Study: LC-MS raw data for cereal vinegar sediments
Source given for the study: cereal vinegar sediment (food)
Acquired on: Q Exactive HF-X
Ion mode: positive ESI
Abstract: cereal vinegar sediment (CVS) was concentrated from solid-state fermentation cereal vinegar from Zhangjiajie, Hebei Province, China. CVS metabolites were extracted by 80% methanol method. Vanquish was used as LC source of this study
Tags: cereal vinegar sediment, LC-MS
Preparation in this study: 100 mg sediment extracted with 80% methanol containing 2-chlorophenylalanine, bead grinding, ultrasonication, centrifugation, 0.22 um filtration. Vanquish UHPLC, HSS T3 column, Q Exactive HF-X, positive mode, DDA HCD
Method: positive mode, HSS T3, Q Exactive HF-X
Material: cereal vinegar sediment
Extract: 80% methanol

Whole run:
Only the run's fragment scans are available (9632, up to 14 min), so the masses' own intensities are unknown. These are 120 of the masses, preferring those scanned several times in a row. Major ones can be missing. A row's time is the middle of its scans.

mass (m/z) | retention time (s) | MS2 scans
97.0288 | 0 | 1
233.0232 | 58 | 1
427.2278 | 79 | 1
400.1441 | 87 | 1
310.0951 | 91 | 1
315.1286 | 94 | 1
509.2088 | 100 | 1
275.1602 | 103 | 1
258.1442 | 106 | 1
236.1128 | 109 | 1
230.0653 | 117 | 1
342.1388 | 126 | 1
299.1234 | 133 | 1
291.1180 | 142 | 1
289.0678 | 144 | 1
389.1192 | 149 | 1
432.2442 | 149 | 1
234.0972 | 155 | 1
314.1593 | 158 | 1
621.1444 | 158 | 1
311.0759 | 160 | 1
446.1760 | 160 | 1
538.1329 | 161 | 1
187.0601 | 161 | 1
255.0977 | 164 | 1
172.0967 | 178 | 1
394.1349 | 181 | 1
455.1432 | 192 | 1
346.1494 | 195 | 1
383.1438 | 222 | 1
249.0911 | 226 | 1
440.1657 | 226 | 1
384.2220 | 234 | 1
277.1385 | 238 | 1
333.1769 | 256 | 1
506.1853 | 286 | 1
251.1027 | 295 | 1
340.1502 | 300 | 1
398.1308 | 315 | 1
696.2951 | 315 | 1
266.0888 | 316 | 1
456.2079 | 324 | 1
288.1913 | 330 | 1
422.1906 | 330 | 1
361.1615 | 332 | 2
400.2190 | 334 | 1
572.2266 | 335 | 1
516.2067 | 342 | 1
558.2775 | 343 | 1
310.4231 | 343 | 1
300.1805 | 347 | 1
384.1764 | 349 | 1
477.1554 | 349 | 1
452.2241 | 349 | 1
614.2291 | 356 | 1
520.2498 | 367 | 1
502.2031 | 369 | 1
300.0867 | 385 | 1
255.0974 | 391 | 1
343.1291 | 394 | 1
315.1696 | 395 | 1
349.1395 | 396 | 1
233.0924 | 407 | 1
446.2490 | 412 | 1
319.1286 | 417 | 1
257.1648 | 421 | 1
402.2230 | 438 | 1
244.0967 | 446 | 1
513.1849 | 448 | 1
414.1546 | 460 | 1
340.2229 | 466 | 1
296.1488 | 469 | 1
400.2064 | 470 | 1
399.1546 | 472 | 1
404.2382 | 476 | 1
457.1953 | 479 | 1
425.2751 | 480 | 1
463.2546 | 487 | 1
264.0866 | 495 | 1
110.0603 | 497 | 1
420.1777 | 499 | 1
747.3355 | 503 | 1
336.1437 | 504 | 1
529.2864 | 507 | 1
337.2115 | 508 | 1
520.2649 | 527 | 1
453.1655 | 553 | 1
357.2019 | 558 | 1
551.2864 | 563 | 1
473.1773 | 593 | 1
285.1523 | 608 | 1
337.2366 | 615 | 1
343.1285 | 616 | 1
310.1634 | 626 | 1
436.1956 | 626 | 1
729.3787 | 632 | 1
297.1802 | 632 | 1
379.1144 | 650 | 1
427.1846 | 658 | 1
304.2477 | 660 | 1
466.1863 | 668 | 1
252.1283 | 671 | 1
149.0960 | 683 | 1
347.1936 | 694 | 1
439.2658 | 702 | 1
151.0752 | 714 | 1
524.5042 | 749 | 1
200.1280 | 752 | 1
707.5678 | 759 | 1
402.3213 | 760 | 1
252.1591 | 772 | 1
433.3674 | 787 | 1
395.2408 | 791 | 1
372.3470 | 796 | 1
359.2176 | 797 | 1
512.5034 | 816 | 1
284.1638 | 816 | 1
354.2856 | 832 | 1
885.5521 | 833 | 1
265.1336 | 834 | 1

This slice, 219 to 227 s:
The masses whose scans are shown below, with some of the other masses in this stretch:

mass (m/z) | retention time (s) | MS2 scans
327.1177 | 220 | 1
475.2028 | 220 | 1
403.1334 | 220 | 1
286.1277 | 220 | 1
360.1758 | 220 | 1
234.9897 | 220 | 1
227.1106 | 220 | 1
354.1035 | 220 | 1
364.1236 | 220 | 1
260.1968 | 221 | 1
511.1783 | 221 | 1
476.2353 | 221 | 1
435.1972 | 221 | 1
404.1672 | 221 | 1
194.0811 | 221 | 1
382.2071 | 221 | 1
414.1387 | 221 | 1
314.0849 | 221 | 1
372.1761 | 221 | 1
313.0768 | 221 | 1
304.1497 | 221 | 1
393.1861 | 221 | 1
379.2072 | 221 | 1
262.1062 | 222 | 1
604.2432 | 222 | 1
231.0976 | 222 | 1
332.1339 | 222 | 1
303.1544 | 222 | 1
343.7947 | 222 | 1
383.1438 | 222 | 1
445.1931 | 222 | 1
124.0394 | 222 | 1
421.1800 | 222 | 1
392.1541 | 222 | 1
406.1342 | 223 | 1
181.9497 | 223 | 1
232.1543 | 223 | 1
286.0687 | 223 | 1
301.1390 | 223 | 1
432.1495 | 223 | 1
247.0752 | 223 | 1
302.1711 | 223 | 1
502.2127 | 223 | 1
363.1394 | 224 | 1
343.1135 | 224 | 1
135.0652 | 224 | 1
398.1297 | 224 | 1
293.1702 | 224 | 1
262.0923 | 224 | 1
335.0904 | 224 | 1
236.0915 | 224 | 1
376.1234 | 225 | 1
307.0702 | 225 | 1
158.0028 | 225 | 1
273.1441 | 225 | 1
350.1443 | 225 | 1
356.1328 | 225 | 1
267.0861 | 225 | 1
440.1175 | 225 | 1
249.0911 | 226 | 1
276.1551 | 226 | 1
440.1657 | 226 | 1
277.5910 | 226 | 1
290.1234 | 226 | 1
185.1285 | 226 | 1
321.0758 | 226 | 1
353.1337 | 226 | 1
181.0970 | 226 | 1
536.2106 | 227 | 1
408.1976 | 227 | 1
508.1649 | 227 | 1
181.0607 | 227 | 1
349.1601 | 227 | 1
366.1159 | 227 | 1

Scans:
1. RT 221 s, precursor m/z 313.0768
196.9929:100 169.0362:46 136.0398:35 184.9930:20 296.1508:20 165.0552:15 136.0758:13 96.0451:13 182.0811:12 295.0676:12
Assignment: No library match. No confident formula. Neutral losses: H2O to 295.0676. Small ions: 96.0451 C5H6NO+.

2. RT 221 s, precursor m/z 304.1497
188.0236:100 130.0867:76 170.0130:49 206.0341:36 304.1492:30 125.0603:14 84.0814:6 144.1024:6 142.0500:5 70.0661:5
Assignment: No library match. No confident formula. Small ions: 144.1024 C7H14NO2+, 142.0500 C6H8NO3+, 130.0867 C6H12NO2+, 125.0603 C7H9O2+, 84.0814 C5H10N+.

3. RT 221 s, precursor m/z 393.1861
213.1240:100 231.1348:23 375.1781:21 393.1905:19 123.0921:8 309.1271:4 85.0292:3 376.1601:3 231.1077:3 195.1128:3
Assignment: Likely formula C16H28N2O9 ([M+H]+, ion C16H29N2O9+). Estimated probability 0.85.
Annotated peaks: 393.1905 precursor; 375.1781 C16H27N2O8+ loss of H2O; 231.1348 C10H19N2O4+ loss of C6H10O5; 213.1240 C10H17N2O3+ loss of C6H12O6; 123.0921 C7H11N2+

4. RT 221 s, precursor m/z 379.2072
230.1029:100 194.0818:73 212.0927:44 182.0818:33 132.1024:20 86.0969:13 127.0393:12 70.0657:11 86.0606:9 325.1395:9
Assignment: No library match. Candidate ion formulas, none certain: C16H31N2O8+, score 0.37. Small ions: 132.1024 C6H14NO2+, 127.0393 C6H7O3+, 86.0969 C5H12N+, 86.0606 C4H8NO+, 70.0657 C4H8N+.

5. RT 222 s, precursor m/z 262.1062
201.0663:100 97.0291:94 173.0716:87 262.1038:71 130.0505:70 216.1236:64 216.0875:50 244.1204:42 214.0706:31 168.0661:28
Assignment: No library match. No confident formula. Small ions: 168.0661 C8H10NO3+, 130.0505 C5H8NO3+, 97.0291 C5H5O2+.

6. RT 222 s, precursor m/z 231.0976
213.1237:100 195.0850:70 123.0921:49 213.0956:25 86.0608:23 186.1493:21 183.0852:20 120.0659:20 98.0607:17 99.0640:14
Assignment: Tentative composition C9H15N2O5+. This spectrum alone may not be enough to confirm it. Much of the strong signal is not assigned to this ion.

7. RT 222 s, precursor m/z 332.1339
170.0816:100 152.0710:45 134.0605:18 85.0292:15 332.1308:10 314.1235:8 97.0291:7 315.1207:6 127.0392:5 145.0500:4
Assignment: Ion formula C14H22NO8+; adduct and structure open. Estimated probability 1.00.
Annotated peaks: 170.0816 C8H12NO3+ loss of C6H10O5; 152.0710 C8H10NO2+ loss of C6H12O6; 145.0500 C6H9O4+ loss of C8H13NO4; 134.0605 C8H8NO+ loss of C6H14O7; 127.0392 C6H7O3+; 97.0291 C5H5O2+; 85.0292 C4H5O2+

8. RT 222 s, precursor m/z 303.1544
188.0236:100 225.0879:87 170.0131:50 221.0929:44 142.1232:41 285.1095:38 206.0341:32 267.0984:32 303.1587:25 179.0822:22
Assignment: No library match. No confident formula. Small ions: 142.1232 C8H16NO+.

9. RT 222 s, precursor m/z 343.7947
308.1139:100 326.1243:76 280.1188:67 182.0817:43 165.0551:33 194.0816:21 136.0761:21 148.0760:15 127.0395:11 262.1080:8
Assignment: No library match. No confident formula. Small ions: 136.0761 C8H10NO+, 127.0395 C6H7O3+. Possible markers: 136.0761 (tyrosine immonium).

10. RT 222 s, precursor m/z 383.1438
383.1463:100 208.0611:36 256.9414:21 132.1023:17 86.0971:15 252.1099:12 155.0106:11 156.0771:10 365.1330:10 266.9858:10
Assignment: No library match. No confident formula. Small ions: 156.0771 C6H10N3O2+, 132.1023 C6H14NO2+, 86.0971 C5H12N+. Possible markers: 86.0971 (leucine or isoleucine immonium).

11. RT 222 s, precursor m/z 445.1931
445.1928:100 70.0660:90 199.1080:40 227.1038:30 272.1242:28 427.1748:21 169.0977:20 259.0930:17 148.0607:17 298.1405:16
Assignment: Likely formula C18H28N4O9 ([M+H]+, ion C18H29N4O9+). This scan alone may not settle the call. Estimated probability 0.84.
Annotated peaks: 445.1928 precursor; 298.1405 C13H20N3O5+ loss of C5H9NO4; 259.0930 C10H15N2O6+ loss of C8H14N2O3; 227.1038 C10H15N2O4+; 199.1080 C9H15N2O3+; 169.0977 C8H13N2O2+; 148.0607 C5H10NO4+; 70.0660 C4H8N+

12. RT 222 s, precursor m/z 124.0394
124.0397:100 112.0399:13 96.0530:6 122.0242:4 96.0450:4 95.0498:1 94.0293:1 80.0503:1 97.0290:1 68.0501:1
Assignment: Ion formula C6H6NO2+; adduct and structure open. Estimated probability 0.92.
Annotated peaks: 124.0397 precursor; 97.0290 C5H5O2+ loss of HCN; 96.0450 C5H6NO+ loss of CO; 94.0293 C5H4NO+ loss of CH2O; 80.0503 C5H6N+ loss of CO2; 68.0501 C4H6N+ loss of C2O2

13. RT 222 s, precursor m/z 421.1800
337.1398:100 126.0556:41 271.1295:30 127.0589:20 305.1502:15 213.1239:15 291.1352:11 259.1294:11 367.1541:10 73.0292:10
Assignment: Likely formula C17H28N2O10 ([M+H]+, ion C17H29N2O10+). Estimated probability 0.84.
Annotated peaks: 337.1398 C16H21N2O6+; 305.1502 C16H21N2O4+; 291.1352 C15H19N2O4+; 271.1295 C12H19N2O5+ loss of C5H10O5; 259.1294 C11H19N2O5+ loss of C6H10O5; 213.1239 C10H17N2O3+; 126.0556 C6H8NO2+; 73.0292 C3H5O2+

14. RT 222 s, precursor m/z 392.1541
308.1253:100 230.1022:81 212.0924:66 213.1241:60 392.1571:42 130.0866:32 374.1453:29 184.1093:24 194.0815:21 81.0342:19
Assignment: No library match. No confident formula. Neutral losses: H2O to 374.1453, C6H10O5 to 230.1022, C6H12O6 to 212.0924. Small ions: 130.0866 C6H12NO2+, 81.0342 C5H5O+.

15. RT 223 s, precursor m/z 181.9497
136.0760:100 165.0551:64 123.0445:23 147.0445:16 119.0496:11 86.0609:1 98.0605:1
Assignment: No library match. No confident formula.

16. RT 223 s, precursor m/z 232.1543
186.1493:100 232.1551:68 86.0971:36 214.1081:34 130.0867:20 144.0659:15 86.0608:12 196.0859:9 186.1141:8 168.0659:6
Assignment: Ion formula C11H22NO4+; adduct and structure open. Estimated probability 1.00. Likely class: Carboxylic acids and derivatives.
Annotated peaks: 232.1551 precursor; 186.1493 C10H20NO2+ loss of CH2O2; 186.1141 C9H16NO3+ loss of C2H6O; 144.0659 C6H10NO3+ loss of C5H12O; 130.0867 C6H12NO2+ loss of C5H10O2; 86.0971 C5H12N+ loss of C6H10O4; 86.0608 C4H8NO+ loss of C7H14O3

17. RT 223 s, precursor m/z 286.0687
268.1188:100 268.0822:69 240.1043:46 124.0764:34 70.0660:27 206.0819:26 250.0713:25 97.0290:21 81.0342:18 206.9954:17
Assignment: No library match. No confident formula. Small ions: 124.0764 C7H10NO+, 97.0290 C5H5O2+, 81.0342 C5H5O+, 70.0660 C4H8N+. Possible markers: 70.0660 (proline immonium).

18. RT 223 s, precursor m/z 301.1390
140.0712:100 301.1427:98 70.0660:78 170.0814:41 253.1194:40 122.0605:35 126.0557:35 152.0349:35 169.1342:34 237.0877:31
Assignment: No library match. No confident formula. Small ions: 169.1342 C9H17N2O+, 140.0712 C7H10NO2+, 126.0557 C6H8NO2+, 122.0605 C7H8NO+.

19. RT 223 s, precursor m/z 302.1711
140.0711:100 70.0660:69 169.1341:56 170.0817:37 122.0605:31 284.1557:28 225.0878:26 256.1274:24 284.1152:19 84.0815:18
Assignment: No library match. Candidate ion formulas, none certain: C13H24N3O5+, score 0.33. Small ions: 170.0817 C8H12NO3+, 169.1341 C9H17N2O+, 140.0711 C7H10NO2+, 122.0605 C7H8NO+, 84.0815 C5H10N+, 70.0660 C4H8N+. Possible markers: 84.0815 (lysine or pipecolate immonium), 70.0660 (proline immonium).

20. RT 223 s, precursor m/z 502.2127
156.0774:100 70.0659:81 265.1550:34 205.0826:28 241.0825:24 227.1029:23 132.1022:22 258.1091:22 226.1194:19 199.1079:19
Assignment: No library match. No confident formula. Small ions: 156.0774 C6H10N3O2+, 132.1022 C6H14NO2+, 70.0659 C4H8N+. Possible markers: 70.0659 (proline immonium).

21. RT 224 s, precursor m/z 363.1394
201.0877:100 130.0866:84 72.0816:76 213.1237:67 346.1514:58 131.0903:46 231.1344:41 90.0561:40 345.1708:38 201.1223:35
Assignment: Tentative composition C14H23N2O9+. Estimated probability 0.72.
Annotated peaks: 231.1344 C10H19N2O4+ loss of C4H4O5; 213.1237 C10H17N2O3+ loss of C4H6O6; 201.0877 C8H13N2O4+ loss of C6H10O5; 130.0866 C6H12NO2+; 90.0561 C3H8NO2+; 72.0816 C4H10N+

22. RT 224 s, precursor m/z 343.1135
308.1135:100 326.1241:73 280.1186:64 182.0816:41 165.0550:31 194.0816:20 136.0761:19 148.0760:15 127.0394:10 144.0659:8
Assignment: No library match. No confident formula. Small ions: 148.0760 C9H10NO+, 144.0659 C6H10NO3+, 136.0761 C8H10NO+, 127.0394 C6H7O3+. Possible markers: 136.0761 (tyrosine immonium).

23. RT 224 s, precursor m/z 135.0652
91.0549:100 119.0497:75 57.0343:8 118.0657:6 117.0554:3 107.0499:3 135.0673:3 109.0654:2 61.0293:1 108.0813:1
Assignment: Tentative composition C5H11O4+. Another ion of the same compound would help confirm this. Much of the strong signal is not assigned to this ion.

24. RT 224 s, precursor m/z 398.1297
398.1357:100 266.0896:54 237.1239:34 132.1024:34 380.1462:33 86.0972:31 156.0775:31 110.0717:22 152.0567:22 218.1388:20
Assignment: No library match. No confident formula. Neutral losses: C5H8O4 to 266.0896. Small ions: 156.0775 C6H10N3O2+, 132.1024 C6H14NO2+, 110.0717 C5H8N3+, 86.0972 C5H12N+. Possible markers: 110.0717 (histidine immonium), 86.0972 (leucine or isoleucine immonium).

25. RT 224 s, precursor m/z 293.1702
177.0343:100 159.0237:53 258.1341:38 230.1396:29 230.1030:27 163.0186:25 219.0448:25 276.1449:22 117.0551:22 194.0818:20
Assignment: Likely formula C12H21NO6 ([M+NH4]+, ion C12H25N2O6+). Much of the strong signal is not assigned to this ion.

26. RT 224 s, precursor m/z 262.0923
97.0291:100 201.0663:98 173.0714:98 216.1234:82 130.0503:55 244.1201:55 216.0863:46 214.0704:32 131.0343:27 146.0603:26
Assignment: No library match. No confident formula. Neutral losses: C5H8O4 to 130.0503. Small ions: 131.0343 C5H7O4+, 130.0503 C5H8NO3+, 97.0291 C5H5O2+.

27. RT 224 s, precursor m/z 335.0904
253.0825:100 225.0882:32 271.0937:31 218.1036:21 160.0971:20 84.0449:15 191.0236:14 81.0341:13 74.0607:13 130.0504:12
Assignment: Best formula C12H18N2O7S as [M+H]+; not identified further.
Annotated peaks: 271.0937 C11H15N2O6+ loss of CH4OS; 253.0825 C11H13N2O5+; 225.0882 C10H13N2O4+ loss of C2H6O3S; 218.1036 C9H16NO5+ loss of C3H3NO2S; 160.0971 C7H14NO3+ loss of C5H5NO4S; 130.0504 C5H8NO3+; 84.0449 C4H6NO+; 81.0341 C5H5O+; 74.0607 C3H8NO+

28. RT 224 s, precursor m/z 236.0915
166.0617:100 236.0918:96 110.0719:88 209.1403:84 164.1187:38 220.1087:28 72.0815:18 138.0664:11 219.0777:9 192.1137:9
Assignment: Ion formula C12H14NO4+; adduct and structure open. Another ion of the same compound would help confirm this.

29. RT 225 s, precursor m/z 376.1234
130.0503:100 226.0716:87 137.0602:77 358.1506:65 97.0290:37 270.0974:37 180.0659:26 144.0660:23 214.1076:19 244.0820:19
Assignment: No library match. No confident formula. Neutral losses: C5H8O4 to 244.0820. Small ions: 144.0660 C6H10NO3+, 130.0503 C5H8NO3+, 97.0290 C5H5O2+.

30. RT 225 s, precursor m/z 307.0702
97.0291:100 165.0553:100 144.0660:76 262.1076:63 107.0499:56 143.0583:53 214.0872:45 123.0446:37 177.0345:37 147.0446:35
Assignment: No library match. Candidate ion formulas, none certain: C9H15N4O6S+, score 0.13. Small ions: 144.0660 C6H10NO3+, 123.0446 C7H7O2+, 107.0499 C7H7O+, 97.0291 C5H5O2+.

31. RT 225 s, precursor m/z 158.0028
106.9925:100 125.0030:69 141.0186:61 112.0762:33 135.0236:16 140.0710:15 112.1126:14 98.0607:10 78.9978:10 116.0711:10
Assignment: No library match. No confident formula.

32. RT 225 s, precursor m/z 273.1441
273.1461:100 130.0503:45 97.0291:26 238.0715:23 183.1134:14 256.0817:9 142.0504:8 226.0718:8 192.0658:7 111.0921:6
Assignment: Tentative composition C12H21N2O5+. Another ion of the same compound would help confirm this. Estimated probability 0.89.
Annotated peaks: 273.1461 precursor; 192.0658 C10H10NO3+; 183.1134 C9H15N2O2+ loss of C3H6O3; 142.0504 C6H8NO3+ loss of C6H13NO2; 130.0503 C5H8NO3+ loss of C7H13NO2; 111.0921 C6H11N2+ loss of C6H10O5; 97.0291 C5H5O2+ loss of C7H16N2O3

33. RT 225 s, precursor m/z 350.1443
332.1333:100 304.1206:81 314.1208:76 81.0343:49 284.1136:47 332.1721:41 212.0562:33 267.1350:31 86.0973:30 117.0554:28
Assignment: Tentative composition C14H24NO9+. Another ion of the same compound would help confirm this. Estimated probability 0.84.
Annotated peaks: 284.1136 C13H18NO6+; 117.0554 C5H9O3+; 86.0973 C5H12N+; 81.0343 C5H5O+

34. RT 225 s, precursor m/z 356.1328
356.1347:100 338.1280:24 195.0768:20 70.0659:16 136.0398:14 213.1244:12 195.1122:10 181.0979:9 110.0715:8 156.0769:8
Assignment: Tentative composition C14H23NNaO8+. Another ion of the same compound would help confirm this.

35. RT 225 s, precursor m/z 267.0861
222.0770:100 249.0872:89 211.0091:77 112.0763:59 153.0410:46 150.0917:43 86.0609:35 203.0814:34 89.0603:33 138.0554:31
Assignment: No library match. No confident formula. Small ions: 138.0554 C7H8NO2+, 112.0763 C6H10NO+, 89.0603 C4H9O2+, 86.0609 C4H8NO+. Possible markers: 89.0603 (polyethylene glycol unit).

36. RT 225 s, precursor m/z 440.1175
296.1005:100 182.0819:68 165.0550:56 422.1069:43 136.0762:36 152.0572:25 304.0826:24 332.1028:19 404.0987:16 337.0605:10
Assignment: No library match. No confident formula. Neutral losses: 2 H2O to 404.0987. Small ions: 136.0762 C8H10NO+. Possible markers: 136.0762 (tyrosine immonium).

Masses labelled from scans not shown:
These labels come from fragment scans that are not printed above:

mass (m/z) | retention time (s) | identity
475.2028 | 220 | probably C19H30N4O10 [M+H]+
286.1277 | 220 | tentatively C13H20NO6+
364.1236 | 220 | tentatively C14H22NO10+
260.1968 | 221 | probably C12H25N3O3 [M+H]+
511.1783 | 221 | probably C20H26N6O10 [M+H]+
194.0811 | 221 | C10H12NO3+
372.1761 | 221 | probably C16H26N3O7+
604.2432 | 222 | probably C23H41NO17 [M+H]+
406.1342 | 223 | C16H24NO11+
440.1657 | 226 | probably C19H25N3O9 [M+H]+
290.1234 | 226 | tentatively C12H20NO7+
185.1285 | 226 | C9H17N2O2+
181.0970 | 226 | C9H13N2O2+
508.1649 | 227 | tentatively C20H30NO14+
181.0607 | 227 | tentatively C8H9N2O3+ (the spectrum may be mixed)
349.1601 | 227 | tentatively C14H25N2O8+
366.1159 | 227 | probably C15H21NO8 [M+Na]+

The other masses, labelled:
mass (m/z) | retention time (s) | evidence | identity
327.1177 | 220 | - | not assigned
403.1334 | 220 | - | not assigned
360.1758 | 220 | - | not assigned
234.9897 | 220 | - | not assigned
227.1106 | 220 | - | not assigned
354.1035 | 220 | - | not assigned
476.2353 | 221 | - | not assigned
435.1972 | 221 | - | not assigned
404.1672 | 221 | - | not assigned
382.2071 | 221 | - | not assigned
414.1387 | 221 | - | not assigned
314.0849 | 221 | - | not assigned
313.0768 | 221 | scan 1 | not assigned
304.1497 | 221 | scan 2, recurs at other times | not assigned (perhaps background, or a peak's tail)
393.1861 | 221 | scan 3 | probably C16H28N2O9 [M+H]+
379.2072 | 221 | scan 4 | not assigned
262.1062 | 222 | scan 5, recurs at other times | not assigned (perhaps background, or a peak's tail)
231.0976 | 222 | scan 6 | tentatively C9H15N2O5+ (the spectrum may be mixed)
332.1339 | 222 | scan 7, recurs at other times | C14H22NO8+ (perhaps background, or a peak's tail)
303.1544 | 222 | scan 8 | not assigned
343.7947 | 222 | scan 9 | not assigned
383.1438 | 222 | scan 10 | not assigned
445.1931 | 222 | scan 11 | probably C18H28N4O9 [M+H]+
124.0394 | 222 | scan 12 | C6H6NO2+
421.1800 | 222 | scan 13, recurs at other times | probably C17H28N2O10 [M+H]+ (perhaps background, or a peak's tail)
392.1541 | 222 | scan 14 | not assigned
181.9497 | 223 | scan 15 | not assigned
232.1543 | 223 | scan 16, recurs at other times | C11H22NO4+ (perhaps background, or a peak's tail)
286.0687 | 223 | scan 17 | not assigned
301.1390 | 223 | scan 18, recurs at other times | not assigned (perhaps background, or a peak's tail)
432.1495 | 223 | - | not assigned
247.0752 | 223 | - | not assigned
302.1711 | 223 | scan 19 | not assigned
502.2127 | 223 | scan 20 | not assigned
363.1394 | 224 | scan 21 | tentatively C14H23N2O9+
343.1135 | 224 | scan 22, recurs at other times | not assigned (perhaps background, or a peak's tail)
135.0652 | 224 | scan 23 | tentatively C5H11O4+ (the spectrum may be mixed)
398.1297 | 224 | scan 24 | not assigned
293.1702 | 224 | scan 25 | probably C12H21NO6 [M+NH4]+ (the spectrum may be mixed)
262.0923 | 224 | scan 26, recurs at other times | not assigned (perhaps background, or a peak's tail)
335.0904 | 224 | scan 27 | probably C12H18N2O7S [M+H]+
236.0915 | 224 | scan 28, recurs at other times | probably C12H14NO4+ (perhaps background, or a peak's tail)
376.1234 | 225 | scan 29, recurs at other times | not assigned (perhaps background, or a peak's tail)
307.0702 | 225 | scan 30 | not assigned
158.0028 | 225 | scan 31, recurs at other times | not assigned (perhaps background, or a peak's tail)
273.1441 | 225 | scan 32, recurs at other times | tentatively C12H21N2O5+ (perhaps background, or a peak's tail)
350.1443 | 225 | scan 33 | tentatively C14H24NO9+
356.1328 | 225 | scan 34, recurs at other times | tentatively C14H23NNaO8+ (perhaps background, or a peak's tail)
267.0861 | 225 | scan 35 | not assigned
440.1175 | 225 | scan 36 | not assigned
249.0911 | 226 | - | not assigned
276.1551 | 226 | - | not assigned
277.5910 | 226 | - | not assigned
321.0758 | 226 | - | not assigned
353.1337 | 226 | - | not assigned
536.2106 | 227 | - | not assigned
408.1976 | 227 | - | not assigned